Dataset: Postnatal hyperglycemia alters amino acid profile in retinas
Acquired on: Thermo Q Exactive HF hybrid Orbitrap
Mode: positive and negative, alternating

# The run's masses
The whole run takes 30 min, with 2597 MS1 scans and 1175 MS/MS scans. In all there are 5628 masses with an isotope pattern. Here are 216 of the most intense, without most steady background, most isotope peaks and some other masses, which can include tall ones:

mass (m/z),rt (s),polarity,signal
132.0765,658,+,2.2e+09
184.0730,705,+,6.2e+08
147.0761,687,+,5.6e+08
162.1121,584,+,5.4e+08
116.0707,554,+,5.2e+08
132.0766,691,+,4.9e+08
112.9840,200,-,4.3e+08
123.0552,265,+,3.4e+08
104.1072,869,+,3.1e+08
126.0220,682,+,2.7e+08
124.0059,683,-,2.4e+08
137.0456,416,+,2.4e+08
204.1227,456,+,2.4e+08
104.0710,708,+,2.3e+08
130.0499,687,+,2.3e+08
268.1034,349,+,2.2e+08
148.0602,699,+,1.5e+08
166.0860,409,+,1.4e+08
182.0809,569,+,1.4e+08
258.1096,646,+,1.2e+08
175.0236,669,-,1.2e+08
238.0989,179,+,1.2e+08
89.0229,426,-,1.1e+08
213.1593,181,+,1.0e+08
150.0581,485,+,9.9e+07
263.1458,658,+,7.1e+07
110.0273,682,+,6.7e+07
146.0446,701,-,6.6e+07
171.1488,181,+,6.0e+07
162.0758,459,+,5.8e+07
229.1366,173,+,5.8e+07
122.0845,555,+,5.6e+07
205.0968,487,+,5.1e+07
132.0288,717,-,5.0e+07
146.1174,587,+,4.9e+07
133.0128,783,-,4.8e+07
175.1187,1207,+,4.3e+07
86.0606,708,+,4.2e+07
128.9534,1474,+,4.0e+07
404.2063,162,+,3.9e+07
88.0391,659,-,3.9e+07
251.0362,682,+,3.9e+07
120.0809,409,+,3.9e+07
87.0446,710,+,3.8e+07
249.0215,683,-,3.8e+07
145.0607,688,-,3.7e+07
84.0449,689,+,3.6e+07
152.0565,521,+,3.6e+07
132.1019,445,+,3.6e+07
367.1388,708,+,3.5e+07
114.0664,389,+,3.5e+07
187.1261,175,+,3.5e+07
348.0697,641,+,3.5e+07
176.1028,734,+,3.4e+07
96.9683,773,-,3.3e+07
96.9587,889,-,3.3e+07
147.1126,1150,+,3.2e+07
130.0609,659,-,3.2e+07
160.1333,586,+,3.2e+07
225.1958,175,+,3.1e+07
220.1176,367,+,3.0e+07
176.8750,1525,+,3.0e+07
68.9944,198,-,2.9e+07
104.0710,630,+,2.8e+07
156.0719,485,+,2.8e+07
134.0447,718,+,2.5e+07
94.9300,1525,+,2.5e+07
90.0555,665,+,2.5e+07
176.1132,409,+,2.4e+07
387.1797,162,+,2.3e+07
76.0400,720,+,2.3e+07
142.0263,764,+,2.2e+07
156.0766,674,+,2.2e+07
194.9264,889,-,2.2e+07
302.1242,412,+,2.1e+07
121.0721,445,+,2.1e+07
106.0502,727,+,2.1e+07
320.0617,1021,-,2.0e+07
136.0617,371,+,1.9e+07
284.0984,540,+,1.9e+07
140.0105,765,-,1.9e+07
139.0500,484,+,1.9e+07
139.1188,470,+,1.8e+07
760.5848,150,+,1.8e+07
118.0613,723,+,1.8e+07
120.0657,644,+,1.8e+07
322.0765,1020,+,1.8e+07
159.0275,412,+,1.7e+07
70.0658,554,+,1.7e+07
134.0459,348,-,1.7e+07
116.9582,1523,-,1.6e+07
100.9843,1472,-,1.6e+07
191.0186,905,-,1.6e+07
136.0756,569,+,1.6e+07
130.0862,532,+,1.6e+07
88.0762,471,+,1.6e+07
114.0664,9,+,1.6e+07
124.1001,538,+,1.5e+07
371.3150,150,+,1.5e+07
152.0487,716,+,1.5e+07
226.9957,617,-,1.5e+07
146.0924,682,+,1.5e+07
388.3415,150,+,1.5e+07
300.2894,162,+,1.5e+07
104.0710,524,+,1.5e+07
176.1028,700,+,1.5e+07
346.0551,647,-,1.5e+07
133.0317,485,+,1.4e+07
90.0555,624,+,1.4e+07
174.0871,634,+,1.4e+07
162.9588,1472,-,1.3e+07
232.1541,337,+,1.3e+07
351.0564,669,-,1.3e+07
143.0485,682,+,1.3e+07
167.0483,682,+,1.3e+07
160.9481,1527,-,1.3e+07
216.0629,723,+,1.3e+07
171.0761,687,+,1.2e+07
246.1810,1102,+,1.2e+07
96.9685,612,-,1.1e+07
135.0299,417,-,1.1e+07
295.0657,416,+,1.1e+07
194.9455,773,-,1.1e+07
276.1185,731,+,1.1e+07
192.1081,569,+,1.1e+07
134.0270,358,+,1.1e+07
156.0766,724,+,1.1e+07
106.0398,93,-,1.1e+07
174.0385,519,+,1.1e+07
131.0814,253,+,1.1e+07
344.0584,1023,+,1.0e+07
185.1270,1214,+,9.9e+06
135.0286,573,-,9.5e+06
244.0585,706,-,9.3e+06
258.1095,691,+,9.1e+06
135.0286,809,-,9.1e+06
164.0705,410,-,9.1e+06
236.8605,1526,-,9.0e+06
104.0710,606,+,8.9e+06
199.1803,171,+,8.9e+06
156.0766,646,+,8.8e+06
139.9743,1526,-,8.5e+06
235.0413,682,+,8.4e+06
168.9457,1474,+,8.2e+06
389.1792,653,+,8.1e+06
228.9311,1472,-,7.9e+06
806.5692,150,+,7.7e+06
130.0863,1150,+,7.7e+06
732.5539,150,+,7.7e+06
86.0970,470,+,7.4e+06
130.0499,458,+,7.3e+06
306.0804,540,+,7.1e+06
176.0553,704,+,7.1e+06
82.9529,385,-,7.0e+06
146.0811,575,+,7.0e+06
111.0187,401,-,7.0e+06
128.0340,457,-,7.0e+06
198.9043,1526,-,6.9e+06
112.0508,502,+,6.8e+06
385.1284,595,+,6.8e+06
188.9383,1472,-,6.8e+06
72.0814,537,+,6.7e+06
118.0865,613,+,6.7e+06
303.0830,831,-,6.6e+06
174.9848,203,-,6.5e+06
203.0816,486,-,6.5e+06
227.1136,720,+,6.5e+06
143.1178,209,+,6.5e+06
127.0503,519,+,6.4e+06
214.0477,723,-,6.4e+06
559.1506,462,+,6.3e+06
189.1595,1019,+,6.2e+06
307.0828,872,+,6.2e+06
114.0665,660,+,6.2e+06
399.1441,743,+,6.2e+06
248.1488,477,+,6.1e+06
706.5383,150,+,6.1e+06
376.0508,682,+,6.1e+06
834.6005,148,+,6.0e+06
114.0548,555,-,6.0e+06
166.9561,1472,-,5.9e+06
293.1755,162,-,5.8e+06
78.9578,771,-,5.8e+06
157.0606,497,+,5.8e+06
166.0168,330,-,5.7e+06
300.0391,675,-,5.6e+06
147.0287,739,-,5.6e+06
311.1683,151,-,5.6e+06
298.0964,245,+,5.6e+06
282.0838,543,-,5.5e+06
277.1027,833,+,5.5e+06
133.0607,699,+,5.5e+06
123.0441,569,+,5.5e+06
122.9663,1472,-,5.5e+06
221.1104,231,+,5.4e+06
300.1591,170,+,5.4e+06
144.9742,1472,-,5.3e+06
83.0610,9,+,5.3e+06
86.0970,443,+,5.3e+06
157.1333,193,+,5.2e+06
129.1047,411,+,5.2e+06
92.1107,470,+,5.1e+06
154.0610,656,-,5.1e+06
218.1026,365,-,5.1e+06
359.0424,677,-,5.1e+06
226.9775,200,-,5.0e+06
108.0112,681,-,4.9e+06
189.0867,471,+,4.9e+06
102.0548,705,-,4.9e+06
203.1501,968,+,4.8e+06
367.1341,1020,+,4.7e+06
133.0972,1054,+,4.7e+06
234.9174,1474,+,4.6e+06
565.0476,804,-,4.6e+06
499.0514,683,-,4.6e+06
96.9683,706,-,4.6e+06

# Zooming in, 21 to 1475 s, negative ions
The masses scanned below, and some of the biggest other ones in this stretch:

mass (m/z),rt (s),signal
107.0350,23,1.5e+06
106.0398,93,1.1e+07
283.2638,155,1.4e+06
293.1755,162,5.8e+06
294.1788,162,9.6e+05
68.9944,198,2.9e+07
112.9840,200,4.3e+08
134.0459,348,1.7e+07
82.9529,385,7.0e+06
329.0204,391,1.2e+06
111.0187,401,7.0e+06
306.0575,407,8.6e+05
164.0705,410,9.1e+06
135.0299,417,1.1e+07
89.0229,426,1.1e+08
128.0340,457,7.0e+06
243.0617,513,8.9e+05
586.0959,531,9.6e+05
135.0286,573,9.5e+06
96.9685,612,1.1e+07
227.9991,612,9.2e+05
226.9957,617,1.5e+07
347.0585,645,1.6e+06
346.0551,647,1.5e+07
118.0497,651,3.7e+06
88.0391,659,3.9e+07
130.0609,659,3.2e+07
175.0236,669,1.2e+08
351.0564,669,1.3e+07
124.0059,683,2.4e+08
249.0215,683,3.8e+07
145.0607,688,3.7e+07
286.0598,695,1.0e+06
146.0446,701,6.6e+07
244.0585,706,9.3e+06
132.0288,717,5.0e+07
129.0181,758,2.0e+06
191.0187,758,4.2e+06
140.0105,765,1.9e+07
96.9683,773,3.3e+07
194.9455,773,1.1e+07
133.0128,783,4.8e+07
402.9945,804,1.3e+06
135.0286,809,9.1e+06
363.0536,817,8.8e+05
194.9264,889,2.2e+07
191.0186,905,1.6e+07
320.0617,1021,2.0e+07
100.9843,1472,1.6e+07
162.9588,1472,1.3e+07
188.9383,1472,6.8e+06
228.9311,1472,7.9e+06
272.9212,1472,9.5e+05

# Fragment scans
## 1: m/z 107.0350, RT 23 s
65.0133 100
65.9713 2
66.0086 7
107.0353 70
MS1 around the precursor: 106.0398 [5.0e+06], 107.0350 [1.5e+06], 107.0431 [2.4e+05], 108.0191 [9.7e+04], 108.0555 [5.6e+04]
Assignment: Ion formula probably C3H7O4-. Much of the strong signal is not assigned to this ion.

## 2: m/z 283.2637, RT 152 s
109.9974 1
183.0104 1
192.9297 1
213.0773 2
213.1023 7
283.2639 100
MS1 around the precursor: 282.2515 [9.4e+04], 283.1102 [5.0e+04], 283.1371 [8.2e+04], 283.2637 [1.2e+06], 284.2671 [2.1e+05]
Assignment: Composition C18H35O2-; not identified further.

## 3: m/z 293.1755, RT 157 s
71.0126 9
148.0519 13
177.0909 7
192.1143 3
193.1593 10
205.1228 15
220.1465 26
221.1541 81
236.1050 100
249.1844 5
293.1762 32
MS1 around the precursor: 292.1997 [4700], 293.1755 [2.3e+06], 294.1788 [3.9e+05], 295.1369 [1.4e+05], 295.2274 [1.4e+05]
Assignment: Ion formula probably C17H25O4-. This spectrum alone may not be enough to confirm it.
Possible structures for C17H26O4 [M-H]- (probability):
- CC(C)(C)C1=CC(O)(CCC(=O)O)C=C(C(C)(C)C)C1=O: 17%
- (3,5-ditert-butyl-4-hydroxyphenyl) 3-hydroxypropanoate, CC(C)(C)c1cc(OC(=O)CCO)cc(C(C)(C)C)c1O: 3%
- none of these: 80%
Annotated peaks:
- 193.1593: C13H21O-
- 220.1465: C14H20O2-•
- 236.1050: C13H16O4-•
- 293.1762: C17H25O4- (precursor)

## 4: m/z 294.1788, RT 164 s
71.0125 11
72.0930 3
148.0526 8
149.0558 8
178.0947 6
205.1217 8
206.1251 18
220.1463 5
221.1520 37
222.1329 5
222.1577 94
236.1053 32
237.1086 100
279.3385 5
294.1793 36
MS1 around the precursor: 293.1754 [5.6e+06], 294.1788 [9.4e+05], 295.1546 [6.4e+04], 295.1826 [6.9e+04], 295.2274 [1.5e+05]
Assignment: Composition C17H25O4-; not identified further. The selected precursor is its M+1 isotope peak.

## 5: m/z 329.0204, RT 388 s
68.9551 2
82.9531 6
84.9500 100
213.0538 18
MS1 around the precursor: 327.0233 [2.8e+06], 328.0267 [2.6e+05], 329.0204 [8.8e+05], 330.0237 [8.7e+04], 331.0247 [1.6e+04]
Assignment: Reads as inorganic or metal-containing ion.

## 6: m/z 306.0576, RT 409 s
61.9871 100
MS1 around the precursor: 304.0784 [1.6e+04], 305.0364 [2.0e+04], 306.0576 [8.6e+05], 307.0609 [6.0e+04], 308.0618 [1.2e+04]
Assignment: Reads as inorganic or metal-containing ion.

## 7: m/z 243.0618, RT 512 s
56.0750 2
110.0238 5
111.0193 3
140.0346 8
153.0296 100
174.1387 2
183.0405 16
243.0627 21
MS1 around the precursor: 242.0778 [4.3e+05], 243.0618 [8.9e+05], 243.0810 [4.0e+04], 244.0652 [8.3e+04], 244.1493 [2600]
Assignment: Composition C9H11N2O6-; not identified further.

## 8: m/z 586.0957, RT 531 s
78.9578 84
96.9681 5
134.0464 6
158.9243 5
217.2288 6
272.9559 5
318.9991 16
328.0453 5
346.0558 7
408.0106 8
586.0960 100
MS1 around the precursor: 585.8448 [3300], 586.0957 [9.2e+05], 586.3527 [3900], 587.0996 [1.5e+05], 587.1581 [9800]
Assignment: Ion C17H26N5O14P2-, likely [M-H]- of C17H27N5O14P2; structure open.

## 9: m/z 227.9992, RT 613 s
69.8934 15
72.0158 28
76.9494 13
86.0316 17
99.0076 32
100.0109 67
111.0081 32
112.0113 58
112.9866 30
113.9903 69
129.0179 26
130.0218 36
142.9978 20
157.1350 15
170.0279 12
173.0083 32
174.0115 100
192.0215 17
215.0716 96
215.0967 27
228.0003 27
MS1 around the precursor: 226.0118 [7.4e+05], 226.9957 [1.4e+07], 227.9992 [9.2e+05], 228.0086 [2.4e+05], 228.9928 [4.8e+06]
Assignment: Losses from the precursor: H3PO4 to 130.0218.

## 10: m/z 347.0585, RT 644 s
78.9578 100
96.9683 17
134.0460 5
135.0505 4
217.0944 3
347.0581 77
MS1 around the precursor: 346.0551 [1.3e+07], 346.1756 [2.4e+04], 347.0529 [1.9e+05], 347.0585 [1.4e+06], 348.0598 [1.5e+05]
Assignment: Reads as inorganic or metal-containing ion.

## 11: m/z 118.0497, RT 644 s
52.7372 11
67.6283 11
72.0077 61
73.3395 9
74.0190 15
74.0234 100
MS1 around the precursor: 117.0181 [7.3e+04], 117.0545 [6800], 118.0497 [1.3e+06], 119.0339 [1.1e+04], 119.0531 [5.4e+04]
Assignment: Ion C4H8NO3-, likely [M-H]- of C4H9NO3; structure open.

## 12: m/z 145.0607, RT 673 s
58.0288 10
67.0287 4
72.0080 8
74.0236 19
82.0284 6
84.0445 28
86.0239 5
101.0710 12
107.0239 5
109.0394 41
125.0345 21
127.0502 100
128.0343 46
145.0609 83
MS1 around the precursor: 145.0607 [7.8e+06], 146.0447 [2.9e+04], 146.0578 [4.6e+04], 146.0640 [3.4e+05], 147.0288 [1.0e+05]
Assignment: Losses from the precursor: NH3 to 128.0343, H2O to 127.0502, 2 H2O to 109.0394, CO2 to 101.0710.

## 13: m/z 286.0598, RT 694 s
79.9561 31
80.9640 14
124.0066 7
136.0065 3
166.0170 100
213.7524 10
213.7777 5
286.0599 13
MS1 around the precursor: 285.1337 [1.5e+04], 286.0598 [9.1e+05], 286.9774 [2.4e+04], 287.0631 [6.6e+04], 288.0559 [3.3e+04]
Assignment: Ion C8H16NO8S-, likely [M-H]- of C8H17NO8S; structure open.

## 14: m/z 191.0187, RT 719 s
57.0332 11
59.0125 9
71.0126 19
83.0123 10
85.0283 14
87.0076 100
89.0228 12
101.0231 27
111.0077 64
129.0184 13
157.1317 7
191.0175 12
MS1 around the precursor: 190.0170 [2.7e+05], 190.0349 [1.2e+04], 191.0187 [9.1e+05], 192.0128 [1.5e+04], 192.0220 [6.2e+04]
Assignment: Ion C6H7O7-, likely [M-H]- of C6H8O7; structure open.

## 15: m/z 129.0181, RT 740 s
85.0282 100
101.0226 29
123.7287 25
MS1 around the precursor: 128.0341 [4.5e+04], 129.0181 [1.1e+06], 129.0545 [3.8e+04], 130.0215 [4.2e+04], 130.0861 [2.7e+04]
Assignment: Ion C5H5O4-, likely [M-H]- of C5H6O4; structure open.

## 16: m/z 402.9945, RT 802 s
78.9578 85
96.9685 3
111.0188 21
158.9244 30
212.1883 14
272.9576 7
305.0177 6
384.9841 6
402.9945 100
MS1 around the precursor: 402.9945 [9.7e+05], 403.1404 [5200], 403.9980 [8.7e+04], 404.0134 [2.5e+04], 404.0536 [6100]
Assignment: Likely Uridine 5'-diphosphate, O=c1ccn(C2OC(COP(=O)(O)OP(=O)(O)O)C(O)C2O)c(=O)[nH]1 (C9H14N2O12P2, [M-H]-).

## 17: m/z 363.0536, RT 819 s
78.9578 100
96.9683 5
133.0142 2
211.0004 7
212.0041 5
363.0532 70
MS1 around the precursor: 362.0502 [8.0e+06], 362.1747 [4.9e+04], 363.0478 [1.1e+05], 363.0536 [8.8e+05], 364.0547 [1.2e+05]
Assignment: Reads as inorganic or metal-containing ion.

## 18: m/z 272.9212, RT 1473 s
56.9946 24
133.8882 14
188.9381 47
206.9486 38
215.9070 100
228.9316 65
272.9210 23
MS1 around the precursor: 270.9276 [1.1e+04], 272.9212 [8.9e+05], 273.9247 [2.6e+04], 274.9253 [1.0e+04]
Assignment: Reads as inorganic or metal-containing ion.

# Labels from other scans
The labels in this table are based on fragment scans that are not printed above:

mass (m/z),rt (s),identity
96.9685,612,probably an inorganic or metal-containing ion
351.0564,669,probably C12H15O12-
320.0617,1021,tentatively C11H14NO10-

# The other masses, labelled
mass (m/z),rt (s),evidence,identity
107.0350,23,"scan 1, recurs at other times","tentatively C3H7O4- (the spectrum may be mixed) (perhaps background, or a peak's tail)"
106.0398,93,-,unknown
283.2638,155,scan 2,probably C18H35O2-
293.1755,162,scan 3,tentatively C17H25O4-
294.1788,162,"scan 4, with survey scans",probably an isotope peak of 293.1755
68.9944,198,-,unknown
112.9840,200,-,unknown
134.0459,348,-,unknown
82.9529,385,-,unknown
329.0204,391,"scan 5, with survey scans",probably an isotope peak of 327.0233
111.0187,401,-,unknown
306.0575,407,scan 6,probably an inorganic or metal-containing ion
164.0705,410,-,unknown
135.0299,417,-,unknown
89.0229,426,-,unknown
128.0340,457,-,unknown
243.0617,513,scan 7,probably C9H11N2O6-
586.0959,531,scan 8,probably C17H27N5O14P2 [M-H]-
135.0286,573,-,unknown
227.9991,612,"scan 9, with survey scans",probably an isotope peak of 226.9957
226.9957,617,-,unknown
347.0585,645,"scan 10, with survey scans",probably an isotope peak of 346.0551
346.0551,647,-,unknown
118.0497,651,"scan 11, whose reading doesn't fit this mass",unknown
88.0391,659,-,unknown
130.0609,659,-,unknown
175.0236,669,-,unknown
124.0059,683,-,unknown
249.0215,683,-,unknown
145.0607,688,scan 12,unknown
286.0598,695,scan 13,probably C8H17NO8S [M-H]-
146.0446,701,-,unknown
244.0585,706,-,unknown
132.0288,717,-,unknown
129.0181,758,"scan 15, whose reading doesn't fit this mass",unknown
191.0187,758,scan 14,probably C6H8O7 [M-H]-
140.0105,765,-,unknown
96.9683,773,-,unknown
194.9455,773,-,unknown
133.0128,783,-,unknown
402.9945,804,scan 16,"likely Uridine 5'-diphosphate, C9H14N2O12P2 [M-H]-"
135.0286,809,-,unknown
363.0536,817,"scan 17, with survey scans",probably an isotope peak of 362.0502
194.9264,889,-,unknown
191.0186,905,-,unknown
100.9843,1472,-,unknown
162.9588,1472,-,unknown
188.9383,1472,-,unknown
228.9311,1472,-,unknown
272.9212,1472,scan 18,probably an inorganic or metal-containing ion